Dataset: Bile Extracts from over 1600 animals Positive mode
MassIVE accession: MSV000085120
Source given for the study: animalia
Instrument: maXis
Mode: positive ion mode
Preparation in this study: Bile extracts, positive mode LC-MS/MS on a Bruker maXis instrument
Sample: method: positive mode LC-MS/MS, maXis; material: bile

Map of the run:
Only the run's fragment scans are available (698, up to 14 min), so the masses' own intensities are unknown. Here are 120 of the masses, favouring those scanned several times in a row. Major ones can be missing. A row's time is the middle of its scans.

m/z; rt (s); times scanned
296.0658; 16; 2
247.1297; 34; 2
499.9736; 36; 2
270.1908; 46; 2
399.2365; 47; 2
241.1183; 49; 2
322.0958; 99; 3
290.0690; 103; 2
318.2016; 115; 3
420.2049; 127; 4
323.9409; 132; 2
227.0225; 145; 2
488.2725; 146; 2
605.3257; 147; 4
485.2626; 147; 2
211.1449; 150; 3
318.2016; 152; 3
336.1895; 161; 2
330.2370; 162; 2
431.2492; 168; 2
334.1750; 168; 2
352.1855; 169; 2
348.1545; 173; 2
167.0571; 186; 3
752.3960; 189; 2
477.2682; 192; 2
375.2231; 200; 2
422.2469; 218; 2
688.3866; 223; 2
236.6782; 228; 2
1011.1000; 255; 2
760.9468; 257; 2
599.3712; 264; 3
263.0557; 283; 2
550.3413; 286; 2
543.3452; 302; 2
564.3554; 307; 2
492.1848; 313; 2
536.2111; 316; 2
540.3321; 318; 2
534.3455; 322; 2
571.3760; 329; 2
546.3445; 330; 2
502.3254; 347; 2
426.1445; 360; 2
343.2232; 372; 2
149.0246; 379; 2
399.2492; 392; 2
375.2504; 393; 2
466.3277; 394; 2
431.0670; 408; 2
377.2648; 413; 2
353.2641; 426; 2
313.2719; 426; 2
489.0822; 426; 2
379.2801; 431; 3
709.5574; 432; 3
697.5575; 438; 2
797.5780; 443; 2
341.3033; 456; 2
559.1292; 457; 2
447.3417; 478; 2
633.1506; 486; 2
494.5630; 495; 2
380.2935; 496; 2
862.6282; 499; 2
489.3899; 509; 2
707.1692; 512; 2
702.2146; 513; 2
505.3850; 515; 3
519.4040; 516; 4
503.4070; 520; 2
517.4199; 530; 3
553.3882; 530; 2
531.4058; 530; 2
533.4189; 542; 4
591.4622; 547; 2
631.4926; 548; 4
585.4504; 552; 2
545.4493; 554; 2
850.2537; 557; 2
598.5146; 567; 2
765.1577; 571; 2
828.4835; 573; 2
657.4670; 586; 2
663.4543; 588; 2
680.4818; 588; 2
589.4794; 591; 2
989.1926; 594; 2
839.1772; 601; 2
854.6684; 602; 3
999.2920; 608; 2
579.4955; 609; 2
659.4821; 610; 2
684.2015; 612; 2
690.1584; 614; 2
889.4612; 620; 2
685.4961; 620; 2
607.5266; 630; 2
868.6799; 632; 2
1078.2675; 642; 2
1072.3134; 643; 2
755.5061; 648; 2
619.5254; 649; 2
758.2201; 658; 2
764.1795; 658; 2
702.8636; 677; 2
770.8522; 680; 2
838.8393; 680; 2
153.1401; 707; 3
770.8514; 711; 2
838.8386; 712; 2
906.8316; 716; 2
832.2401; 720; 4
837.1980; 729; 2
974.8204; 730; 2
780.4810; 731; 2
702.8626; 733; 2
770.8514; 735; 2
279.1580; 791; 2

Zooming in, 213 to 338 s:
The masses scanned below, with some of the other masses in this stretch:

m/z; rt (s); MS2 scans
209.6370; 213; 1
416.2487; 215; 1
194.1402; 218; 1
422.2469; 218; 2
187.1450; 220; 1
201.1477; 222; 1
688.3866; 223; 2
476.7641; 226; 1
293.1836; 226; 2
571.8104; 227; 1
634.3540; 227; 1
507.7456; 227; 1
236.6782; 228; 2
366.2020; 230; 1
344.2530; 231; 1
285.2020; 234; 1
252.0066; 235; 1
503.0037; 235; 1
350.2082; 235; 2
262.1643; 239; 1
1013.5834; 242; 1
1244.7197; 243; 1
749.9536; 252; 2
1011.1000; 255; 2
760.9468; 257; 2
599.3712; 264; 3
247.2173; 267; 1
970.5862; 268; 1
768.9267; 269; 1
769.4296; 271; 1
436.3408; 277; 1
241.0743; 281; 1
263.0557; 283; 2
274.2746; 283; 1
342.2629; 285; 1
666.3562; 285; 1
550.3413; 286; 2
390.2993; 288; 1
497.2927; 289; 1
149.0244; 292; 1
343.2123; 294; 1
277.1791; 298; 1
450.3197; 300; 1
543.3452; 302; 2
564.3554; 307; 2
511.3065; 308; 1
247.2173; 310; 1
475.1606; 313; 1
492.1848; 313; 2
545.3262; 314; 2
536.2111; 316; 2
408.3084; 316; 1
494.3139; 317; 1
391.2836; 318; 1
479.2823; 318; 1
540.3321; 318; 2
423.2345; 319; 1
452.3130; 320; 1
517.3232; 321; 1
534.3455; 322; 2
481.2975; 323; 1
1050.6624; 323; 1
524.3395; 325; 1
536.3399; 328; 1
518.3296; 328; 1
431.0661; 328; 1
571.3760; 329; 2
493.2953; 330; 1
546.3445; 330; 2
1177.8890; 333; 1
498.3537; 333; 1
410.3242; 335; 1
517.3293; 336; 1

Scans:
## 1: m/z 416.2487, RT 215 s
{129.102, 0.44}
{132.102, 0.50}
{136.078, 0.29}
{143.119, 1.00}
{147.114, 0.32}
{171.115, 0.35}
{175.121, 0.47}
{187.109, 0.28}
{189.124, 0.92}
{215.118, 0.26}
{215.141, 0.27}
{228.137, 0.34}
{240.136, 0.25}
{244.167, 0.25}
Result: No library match. Formula: undetermined. By mass alone: 143.119 C7H15N2O+.

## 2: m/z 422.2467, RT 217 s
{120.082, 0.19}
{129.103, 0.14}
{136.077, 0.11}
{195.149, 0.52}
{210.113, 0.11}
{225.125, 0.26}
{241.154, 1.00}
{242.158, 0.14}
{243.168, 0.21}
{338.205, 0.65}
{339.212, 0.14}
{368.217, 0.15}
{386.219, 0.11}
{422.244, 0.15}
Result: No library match. Candidate ion formulas, none certain: C22H36N3O3S+ 0.39. Mass differences fit 3 H2O to 368.217. By mass alone: 120.082 C8H10N+.

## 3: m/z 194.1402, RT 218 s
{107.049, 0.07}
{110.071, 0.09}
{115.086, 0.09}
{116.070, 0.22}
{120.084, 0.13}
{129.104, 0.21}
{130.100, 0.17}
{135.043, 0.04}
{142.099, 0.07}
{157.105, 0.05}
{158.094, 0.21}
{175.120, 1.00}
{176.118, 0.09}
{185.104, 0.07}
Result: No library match. Formula: undetermined. By mass alone: 115.086 C5H11N2O+.

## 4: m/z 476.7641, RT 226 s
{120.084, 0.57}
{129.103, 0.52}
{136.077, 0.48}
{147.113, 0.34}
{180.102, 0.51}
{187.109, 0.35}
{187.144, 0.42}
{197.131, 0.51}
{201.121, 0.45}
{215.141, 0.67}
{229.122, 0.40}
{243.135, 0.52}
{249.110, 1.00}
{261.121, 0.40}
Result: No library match. Formula: undetermined. By mass alone: 129.103 C6H13N2O+.

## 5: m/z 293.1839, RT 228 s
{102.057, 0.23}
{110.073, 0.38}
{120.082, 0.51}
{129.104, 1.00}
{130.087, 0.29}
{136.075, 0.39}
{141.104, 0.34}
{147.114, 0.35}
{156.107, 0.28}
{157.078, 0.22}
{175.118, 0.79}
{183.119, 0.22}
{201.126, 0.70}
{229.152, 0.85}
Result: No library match. Formula: undetermined. By mass alone: 141.104 C7H13N2O+.

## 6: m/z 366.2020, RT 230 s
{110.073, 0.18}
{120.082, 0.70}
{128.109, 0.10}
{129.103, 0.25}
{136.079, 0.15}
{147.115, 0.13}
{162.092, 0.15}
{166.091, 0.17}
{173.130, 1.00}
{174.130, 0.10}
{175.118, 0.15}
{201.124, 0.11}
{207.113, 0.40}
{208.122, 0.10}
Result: [M+H]+ of C18H27N3O5; a weak lead is Ser-Leu-Phe, CC(C)CC(NC(=O)C(N)CO)C(=O)NC(Cc1ccccc1)C(=O)O or something close to it.
Peaks: 207.113 C11H15N2O2+ | 201.124 C9H17N2O3+ | 173.130 C8H17N2O2+ | 162.092 C10H12NO+ | 129.103 C6H13N2O+ | 120.082 C8H10N+
Candidates for C18H27N3O5 [M+H]+, with the chance of each: Ser-Leu-Phe, CC(C)CC(NC(=O)C(N)CO)C(=O)NC(Cc1ccccc1)C(=O)O 20% | Leu-Ser-Phe, CC(C)CC(N)C(=O)NC(CO)C(=O)NC(Cc1ccccc1)C(=O)O 12% | Ser-Ile-Phe, CCC(C)C(NC(=O)C(N)CO)C(=O)NC(Cc1ccccc1)C(=O)O 9% | Thr-Val-Phe, CC(C)C(NC(=O)C(N)C(C)O)C(=O)NC(Cc1ccccc1)C(=O)O 8% | Ser-Phe-Leu, CC(C)CC(NC(=O)C(Cc1ccccc1)NC(=O)C(N)CO)C(=O)O 4% | something else 47%

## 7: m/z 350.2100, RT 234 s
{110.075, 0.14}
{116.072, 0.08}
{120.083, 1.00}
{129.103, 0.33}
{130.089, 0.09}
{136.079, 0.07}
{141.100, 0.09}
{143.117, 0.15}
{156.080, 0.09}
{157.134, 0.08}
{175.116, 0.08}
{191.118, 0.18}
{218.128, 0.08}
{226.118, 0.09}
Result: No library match. Formula: undetermined. By mass alone: 129.103 C6H13N2O+, 116.072 C5H10NO2+.

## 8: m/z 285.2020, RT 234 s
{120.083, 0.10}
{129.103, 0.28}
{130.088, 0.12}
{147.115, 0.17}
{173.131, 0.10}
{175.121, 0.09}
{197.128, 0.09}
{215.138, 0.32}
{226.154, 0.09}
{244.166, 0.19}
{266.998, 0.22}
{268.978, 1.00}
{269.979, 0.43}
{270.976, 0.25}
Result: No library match. Formula: undetermined. By mass alone: 129.103 C6H13N2O+.

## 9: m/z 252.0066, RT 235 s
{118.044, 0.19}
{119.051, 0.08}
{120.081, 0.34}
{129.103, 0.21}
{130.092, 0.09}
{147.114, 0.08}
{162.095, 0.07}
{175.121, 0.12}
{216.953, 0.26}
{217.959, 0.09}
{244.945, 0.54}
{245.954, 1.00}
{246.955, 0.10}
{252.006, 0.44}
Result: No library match. Formula: undetermined.

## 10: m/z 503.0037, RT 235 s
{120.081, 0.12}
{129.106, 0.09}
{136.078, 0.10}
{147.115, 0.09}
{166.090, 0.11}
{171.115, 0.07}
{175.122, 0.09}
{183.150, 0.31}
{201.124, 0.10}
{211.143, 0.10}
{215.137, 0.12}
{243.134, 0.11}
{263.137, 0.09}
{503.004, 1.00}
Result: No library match. Formula: undetermined. By mass alone: 120.081 C8H10N+.

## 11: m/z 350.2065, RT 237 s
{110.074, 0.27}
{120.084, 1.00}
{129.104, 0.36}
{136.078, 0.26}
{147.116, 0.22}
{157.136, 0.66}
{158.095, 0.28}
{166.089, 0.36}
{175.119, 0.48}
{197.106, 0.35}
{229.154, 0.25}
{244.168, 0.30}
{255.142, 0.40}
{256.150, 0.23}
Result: Tentative composition C18H28N3O4+. This ion alone may not settle the call.

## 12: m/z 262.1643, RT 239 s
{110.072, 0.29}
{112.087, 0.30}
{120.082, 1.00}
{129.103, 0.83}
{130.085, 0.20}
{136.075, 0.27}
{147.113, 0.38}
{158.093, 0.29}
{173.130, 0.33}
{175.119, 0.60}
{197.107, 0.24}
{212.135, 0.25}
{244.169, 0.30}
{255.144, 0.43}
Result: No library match. Formula: undetermined. By mass alone: 129.103 C6H13N2O+.

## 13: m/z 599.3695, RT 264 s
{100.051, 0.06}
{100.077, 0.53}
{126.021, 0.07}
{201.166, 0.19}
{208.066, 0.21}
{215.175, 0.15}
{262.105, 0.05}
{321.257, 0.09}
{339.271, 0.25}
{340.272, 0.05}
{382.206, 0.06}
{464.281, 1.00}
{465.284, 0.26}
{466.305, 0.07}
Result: Tentative composition C31H55N2O7S+.
Peaks: 464.281 C26H42NO4S+ | 382.206 C20H32NO4S+ | 262.105 C14H16NO4+ | 215.175 C11H23N2O2+ | 201.166 C12H25S+ | 126.021 C2H8NO3S+ | 100.077 C5H10NO+
Candidates for C31H54N2O7S [M+H]+, with the chance of each: CC(CCC(=O)NCCS(=O)(=O)O)C1CCC2C3C(O)CC4CC(NC(=O)OC(C)(C)C)CCC4(C)C3CCC12C 16% | CC(CCC(=O)NCCS(=O)(=O)O)C1CCC2C3C(NC(=O)OC(C)(C)C)CC4CC(O)CCC4(C)C3CCC12C 4% | something else 80%

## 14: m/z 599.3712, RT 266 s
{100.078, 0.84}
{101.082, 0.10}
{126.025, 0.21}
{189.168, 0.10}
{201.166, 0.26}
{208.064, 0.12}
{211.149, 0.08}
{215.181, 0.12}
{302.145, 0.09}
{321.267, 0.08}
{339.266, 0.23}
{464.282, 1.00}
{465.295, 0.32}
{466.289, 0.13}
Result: Tentative composition C31H55N2O7S+.
Peaks: 464.282 C26H42NO4S+ | 215.181 C13H27S+ | 208.064 C7H14NO4S+ | 201.166 C12H25S+ | 189.168 C11H25S+
Candidates for C31H54N2O7S [M+H]+, with the chance of each: CC(CCC(=O)NCCS(=O)(=O)O)C1CCC2C3C(O)CC4CC(NC(=O)OC(C)(C)C)CCC4(C)C3CCC12C 15% | CC(CCC(=O)NCCS(=O)(=O)O)C1CCC2C3C(NC(=O)OC(C)(C)C)CC4CC(O)CCC4(C)C3CCC12C 10% | something else 75%

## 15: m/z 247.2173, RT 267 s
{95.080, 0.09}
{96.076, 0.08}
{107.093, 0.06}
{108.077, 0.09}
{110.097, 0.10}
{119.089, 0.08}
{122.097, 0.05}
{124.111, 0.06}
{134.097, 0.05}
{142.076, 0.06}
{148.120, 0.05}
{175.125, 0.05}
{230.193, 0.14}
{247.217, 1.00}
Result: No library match. Formula: undetermined. Mass differences fit NH3 to 230.193. By mass alone: 134.097 C9H12N+, 122.097 C8H12N+, 110.097 C7H12N+.

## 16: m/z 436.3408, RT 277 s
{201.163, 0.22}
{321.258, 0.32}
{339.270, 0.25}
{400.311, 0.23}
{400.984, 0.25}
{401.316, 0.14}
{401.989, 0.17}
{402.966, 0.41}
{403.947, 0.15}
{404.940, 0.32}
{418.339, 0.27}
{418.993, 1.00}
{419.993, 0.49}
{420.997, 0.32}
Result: Tentative composition C26H46NO4+. Some main peaks are unassigned, so the spectrum may be mixed.

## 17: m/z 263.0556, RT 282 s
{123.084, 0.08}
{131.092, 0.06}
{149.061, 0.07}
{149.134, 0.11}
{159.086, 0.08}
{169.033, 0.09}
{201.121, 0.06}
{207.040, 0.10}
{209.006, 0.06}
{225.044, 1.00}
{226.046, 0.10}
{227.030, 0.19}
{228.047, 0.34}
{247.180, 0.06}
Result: Likely siloxane background ion. A better scan would help confirm this.

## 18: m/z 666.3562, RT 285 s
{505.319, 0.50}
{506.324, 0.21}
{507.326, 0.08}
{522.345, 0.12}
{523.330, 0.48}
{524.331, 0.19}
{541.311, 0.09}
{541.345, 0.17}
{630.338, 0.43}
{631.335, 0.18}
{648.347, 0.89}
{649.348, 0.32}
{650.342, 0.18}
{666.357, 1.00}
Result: Level 4: C35H45F2N7O4 | [M+H]+.
Peaks: 666.357 precursor | 648.347 C35H44F2N7O3+ | 631.335 C35H44FN6O4+ | 630.338 C35H42F2N7O2+

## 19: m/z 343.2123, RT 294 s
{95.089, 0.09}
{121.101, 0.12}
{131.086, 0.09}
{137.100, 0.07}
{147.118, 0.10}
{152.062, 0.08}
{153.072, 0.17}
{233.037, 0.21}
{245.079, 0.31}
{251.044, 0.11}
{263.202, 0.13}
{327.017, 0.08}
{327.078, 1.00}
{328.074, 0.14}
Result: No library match. Formula: undetermined. By mass alone: 131.086 C10H11+, 121.101 C9H13+.

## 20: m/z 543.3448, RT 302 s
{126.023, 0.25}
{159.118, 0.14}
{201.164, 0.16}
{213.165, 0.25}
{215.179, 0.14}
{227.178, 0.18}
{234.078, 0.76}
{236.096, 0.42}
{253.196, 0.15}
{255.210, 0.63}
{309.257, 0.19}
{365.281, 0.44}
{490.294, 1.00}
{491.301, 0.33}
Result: Ion C28H51N2O6S+, likely [M+NH4]+ of C28H47NO6S; structure open. Likely class: Steroids and steroid derivatives.
Peaks: 490.294 C28H44NO4S+ | 255.210 C19H27+ | 236.096 C9H18NO4S+ | 234.078 C9H16NO4S+ | 227.178 C17H23+ | 215.179 C16H23+ | 201.164 C15H21+ | 159.118 C12H15+
Candidates for C28H47NO6S [M+NH4]+, with the chance of each: CC(C=CC(C)C1CCC2C3C(O)CC4CC(O)CCC4(C)C3CCC12C)C(=O)NCCS(=O)(=O)O (in silico) 14% | CC(CCC=CC(=O)NCCS(=O)(=O)O)C1CCC2C3C(O)CC4CC(O)CCC4(C)C3CCC12C 6% | something else 80%

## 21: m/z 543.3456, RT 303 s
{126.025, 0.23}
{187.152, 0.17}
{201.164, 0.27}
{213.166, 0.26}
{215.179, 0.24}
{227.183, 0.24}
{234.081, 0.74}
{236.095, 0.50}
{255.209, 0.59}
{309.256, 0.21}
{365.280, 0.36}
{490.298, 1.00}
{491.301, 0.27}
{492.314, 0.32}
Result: Ion C28H51N2O6S+, likely [M+NH4]+ of C28H47NO6S; structure open.
Peaks: 490.298 C28H44NO4S+ | 309.256 C18H33N2O2+ | 236.095 C9H18NO4S+ | 234.081 C9H16NO4S+ | 227.183 C14H27S+ | 215.179 C16H23+ | 213.166 C13H25S+ | 201.164 C15H21+ | 187.152 C11H23S+
Candidates for C28H47NO6S [M+NH4]+, with the chance of each: CC(C=CC(C)C1CCC2C3C(O)CC4CC(O)CCC4(C)C3CCC12C)C(=O)NCCS(=O)(=O)O (in silico) 14% | CC(CCC=CC(=O)NCCS(=O)(=O)O)C1CCC2C3C(O)CC4CC(O)CCC4(C)C3CCC12C 6% | something else 80%

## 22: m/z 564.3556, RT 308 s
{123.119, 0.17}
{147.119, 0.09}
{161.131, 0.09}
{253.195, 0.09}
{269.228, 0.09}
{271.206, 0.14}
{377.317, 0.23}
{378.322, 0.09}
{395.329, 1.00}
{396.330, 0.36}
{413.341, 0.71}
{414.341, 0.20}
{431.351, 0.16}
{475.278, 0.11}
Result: Composition C28H54NO8S+; not identified further. Likely class: Steroids and steroid derivatives.
Peaks: 431.351 C25H51O3S+ | 414.341 C24H48NO2S+ | 413.341 C25H49O2S+ | 253.195 C19H25+ | 161.131 C12H17+ | 147.119 C8H19S+

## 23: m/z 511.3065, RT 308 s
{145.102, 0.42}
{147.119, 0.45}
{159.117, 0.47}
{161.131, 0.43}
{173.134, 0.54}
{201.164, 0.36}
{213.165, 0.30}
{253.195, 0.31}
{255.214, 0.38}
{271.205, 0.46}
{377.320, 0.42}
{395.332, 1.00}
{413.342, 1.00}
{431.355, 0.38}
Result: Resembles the [M+H-2H2O]+ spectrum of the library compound (CC(CCC(CCO)OS(=O)(=O)O)C1CCC2C3C(O)CC4CC(O)CCC4(C)C3CC(O)C12C, m/z 483.2775); the precursor differs by +C2H4. That gives C28H47O6S+. The link is tentative.
Peaks: 413.342 C28H45O2+ | 395.332 C25H47OS+ | 377.320 C25H45S+ | 271.205 C19H27O+ | 255.214 C16H31S+ | 253.195 C19H25+ | 201.164 C15H21+ | 173.134 C10H21S+ | 159.117 C12H15+ | 147.119 C8H19S+ | 145.102 C11H13+

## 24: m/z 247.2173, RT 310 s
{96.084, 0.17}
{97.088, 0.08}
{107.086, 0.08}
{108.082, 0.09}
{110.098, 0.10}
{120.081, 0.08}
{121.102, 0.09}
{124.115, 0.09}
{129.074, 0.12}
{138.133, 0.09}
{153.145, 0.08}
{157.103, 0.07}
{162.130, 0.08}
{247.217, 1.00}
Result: The ion at 124.115 would be the monomer if this is a proton-bound dimer. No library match. Formula: undetermined. By mass alone: 121.102 C9H13+, 120.081 C8H10N+, 108.082 C7H10N+, 107.086 C8H11+.

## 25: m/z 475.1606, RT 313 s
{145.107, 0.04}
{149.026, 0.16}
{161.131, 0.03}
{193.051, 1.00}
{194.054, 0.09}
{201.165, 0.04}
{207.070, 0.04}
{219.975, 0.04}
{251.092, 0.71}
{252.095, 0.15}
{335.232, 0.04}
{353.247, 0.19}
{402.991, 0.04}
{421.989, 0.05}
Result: Composition C24H27O10+; not identified further. This ion alone may not settle the call.
Peaks: 251.092 C13H15O5+ | 201.165 C15H21+ | 193.051 C10H9O4+

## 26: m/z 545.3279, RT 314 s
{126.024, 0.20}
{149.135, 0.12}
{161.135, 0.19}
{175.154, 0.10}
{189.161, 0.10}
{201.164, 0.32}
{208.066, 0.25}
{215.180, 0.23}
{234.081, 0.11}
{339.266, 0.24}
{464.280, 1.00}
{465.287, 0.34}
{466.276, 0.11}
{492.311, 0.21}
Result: Ion C27H49N2O7S+, likely [M+NH4]+ of C27H45NO7S; structure open. A better scan would help confirm this.
Peaks: 466.276 C25H40NO7+ | 464.280 C26H42NO4S+ | 234.081 C9H16NO4S+ | 201.164 C15H21+ | 189.161 C9H21N2O2+ | 161.135 C9H21S+
Candidates for C27H45NO7S [M+NH4]+, with the chance of each: CC(CCC(=O)NCCS(=O)(=O)O)C1CCC2C3C(O)CC4CC(OC=O)CCC4(C)C3CCC12C (in silico) 7% | CC(CCC(=O)NCCS(=O)(=O)O)C1CCC2C3C(OC=O)CC4CC(O)CCC4(C)C3CCC12C (in silico) 5% | something else 88%

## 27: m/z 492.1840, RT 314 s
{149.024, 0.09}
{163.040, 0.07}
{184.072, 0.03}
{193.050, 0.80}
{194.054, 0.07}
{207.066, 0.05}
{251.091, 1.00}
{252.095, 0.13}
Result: Ion C24H30NO10+, likely [M+NH4]+ of C24H26O10; structure open.
Peaks: 251.091 C13H15O5+ | 207.066 C11H11O4+ | 193.050 C10H9O4+ | 163.040 C9H7O3+ | 149.024 C8H5O3+

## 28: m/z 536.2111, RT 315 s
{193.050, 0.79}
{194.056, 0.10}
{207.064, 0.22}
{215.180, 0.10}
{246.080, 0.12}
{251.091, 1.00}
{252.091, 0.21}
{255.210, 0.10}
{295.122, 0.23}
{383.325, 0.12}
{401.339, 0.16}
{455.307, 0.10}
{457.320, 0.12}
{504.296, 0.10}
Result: Tentative composition C26H34NO11+. This ion alone may not settle the call.
Peaks: 255.210 C19H27+ | 251.091 C13H15O5+ | 246.080 C6H16NO9+ | 215.180 C16H23+ | 207.064 C11H11O4+ | 193.050 C10H9O4+

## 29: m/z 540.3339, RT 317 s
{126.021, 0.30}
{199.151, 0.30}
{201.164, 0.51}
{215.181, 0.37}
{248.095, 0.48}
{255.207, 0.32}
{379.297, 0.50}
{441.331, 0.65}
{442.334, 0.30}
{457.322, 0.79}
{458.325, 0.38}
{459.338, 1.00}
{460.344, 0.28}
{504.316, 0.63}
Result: Tentative composition C29H50NO6S+.
Peaks: 504.316 C29H46NO4S+ | 441.331 C29H45O3+ | 379.297 C27H39O+ | 248.095 C10H18NO4S+ | 201.164 C15H21+ | 199.151 C12H23S+ | 126.021 C2H8NO3S+

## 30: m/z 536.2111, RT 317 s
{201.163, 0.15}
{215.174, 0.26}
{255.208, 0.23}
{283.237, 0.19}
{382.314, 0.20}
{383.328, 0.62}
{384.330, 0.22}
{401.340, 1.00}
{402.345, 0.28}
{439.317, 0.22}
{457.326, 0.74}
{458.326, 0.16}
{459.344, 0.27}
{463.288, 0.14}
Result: Tentative composition C26H34NO11+. This ion alone may not settle the call. Some main peaks are unassigned, so the spectrum may be mixed.

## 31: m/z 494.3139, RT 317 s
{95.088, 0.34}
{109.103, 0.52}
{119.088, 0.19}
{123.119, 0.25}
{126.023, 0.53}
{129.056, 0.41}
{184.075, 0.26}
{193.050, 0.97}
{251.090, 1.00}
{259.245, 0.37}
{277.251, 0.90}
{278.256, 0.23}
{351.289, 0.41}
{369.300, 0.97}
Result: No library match. Formula: undetermined.

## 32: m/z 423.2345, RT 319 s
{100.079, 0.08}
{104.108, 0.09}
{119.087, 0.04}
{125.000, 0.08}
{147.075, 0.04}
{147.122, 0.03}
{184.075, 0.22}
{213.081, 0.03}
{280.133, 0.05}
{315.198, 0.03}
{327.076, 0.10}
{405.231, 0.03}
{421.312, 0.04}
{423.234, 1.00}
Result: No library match. Formula: undetermined. By mass alone: 147.075 C5H11N2O3+, 104.108 C5H14NO+.

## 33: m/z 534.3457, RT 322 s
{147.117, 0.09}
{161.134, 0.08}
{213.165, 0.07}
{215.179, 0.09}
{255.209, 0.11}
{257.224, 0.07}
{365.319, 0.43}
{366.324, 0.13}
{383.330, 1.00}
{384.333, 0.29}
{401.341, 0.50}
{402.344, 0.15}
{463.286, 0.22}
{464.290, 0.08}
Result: Tentative composition C27H52NO7S+.

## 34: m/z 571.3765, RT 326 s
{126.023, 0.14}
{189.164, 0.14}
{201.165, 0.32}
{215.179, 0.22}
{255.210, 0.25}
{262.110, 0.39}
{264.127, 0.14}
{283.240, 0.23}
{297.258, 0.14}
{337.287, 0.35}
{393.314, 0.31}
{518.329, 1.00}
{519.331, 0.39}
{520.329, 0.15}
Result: Ion C30H55N2O6S+, likely [M+NH4]+ of C30H51NO6S; structure open. Likely class: Steroids and steroid derivatives.
Peaks: 518.329 C30H48NO4S+ | 337.287 C20H37N2O2+ | 264.127 C11H22NO4S+ | 262.110 C11H20NO4S+ | 255.210 C19H27+ | 215.179 C16H23+ | 201.165 C15H21+ | 189.164 C14H21+ | 126.023 C2H8NO3S+

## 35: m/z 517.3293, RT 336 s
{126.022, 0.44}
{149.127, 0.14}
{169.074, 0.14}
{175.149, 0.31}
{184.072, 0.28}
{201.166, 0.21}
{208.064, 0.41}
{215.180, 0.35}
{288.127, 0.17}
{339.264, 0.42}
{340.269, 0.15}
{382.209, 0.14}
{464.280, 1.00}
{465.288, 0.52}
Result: [M+NH4]+ of C26H45NO6S. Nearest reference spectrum Taurochenodeoxycholic acid, CC(CCC(=O)NCCS(=O)(=O)O)C1CCC2C3C(O)CC4CC(O)CCC4(C)C3CCC12C; the fit is partial, so an isomer is as likely. Compound class: Lipids and lipid-like molecules > Steroids and steroid derivatives.
Peaks: 464.280 C26H42NO4S+ | 339.264 C19H35N2O3+ | 288.127 C13H22NO4S+ | 215.180 C16H23+ | 208.064 C7H14NO4S+ | 201.166 C12H25S+ | 175.149 C13H19+ | 149.127 C6H17N2O2+ | 126.022 C2H8NO3S+

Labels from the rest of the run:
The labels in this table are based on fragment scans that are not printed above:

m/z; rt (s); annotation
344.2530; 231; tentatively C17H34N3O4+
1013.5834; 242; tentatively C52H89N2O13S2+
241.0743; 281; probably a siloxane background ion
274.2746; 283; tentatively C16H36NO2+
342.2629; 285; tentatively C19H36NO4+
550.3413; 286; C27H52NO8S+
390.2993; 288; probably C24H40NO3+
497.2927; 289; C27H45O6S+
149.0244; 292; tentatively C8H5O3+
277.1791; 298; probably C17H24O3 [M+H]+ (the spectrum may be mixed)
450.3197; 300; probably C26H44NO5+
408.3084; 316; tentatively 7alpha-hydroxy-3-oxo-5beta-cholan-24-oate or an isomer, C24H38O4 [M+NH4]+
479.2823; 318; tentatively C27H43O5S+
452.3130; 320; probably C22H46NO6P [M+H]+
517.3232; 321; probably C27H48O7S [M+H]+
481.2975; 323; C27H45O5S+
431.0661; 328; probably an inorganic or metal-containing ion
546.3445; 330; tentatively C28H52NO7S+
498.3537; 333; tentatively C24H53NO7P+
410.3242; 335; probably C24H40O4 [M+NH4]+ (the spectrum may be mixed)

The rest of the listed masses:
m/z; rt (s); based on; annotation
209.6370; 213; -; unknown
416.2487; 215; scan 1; unknown
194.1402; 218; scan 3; unknown
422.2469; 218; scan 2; unknown
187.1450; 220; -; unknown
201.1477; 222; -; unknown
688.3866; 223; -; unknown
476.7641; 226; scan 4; unknown
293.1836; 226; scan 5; unknown
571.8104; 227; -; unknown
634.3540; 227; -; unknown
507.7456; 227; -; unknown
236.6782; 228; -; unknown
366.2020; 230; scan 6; tentatively Ser-Leu-Phe or an isomer, C18H27N3O5 [M+H]+
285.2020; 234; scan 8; unknown
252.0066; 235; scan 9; unknown
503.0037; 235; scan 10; unknown
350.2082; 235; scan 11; tentatively C18H28N3O4+
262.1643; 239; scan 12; unknown
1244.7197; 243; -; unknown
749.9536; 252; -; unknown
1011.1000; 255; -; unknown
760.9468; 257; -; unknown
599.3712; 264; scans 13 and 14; tentatively C31H55N2O7S+
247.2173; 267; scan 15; unknown
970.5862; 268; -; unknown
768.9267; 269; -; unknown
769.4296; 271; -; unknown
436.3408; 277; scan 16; tentatively C26H46NO4+ (the spectrum may be mixed)
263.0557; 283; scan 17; probably a siloxane background ion
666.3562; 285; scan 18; probably C35H45F2N7O4 [M+H]+
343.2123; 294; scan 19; unknown
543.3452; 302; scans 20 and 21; probably C28H47NO6S [M+NH4]+
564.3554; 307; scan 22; C28H54NO8S+
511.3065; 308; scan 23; C28H47O6S+
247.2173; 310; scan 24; unknown
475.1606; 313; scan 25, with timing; probably [M+H]+ of the molecule that gives 492.1848 (C24H26O10)
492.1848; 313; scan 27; probably C24H26O10 [M+NH4]+
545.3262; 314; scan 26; probably C27H45NO7S [M+NH4]+
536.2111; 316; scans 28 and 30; tentatively C26H34NO11+
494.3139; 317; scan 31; unknown
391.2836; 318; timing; probably [M+H]+ of the molecule that gives 408.3084 (tentatively 7alpha-hydroxy-3-oxo-5beta-cholan-24-oate or an isomer)
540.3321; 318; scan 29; tentatively C29H50NO6S+
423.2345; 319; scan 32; unknown
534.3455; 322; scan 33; tentatively C27H52NO7S+
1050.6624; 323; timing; probably [2M+NH4]+ of the molecule that gives 517.3232 (C27H48O7S)
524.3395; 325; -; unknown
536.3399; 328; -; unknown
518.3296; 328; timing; probably [M+H-2H2O]+ of the molecule that gives 571.3760 (C30H51NO6S)
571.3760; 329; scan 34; probably C30H51NO6S [M+NH4]+
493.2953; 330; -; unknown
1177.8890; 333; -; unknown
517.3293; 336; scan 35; tentatively Taurochenodeoxycholic acid or an isomer, C26H45NO6S [M+NH4]+

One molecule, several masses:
- At 313 s, 2 masses probably come from one molecule, C24H26O10: 492.1848 [M+NH4]+ and 475.1606 [M+H]+.
- At 316 s, 2 masses probably come from one molecule, tentatively 7alpha-hydroxy-3-oxo-5beta-cholan-24-oate or an isomer (C24H38O4): 408.3084 [M+NH4]+ and 391.2836 [M+H]+.
- At 321 s, 2 masses probably come from one molecule, C27H48O7S: 517.3232 [M+H]+ and 1050.6624 [2M+NH4]+.
- At 329 s, 2 masses probably come from one molecule, C30H51NO6S: 571.3760 [M+NH4]+ and 518.3296 [M+H-2H2O]+.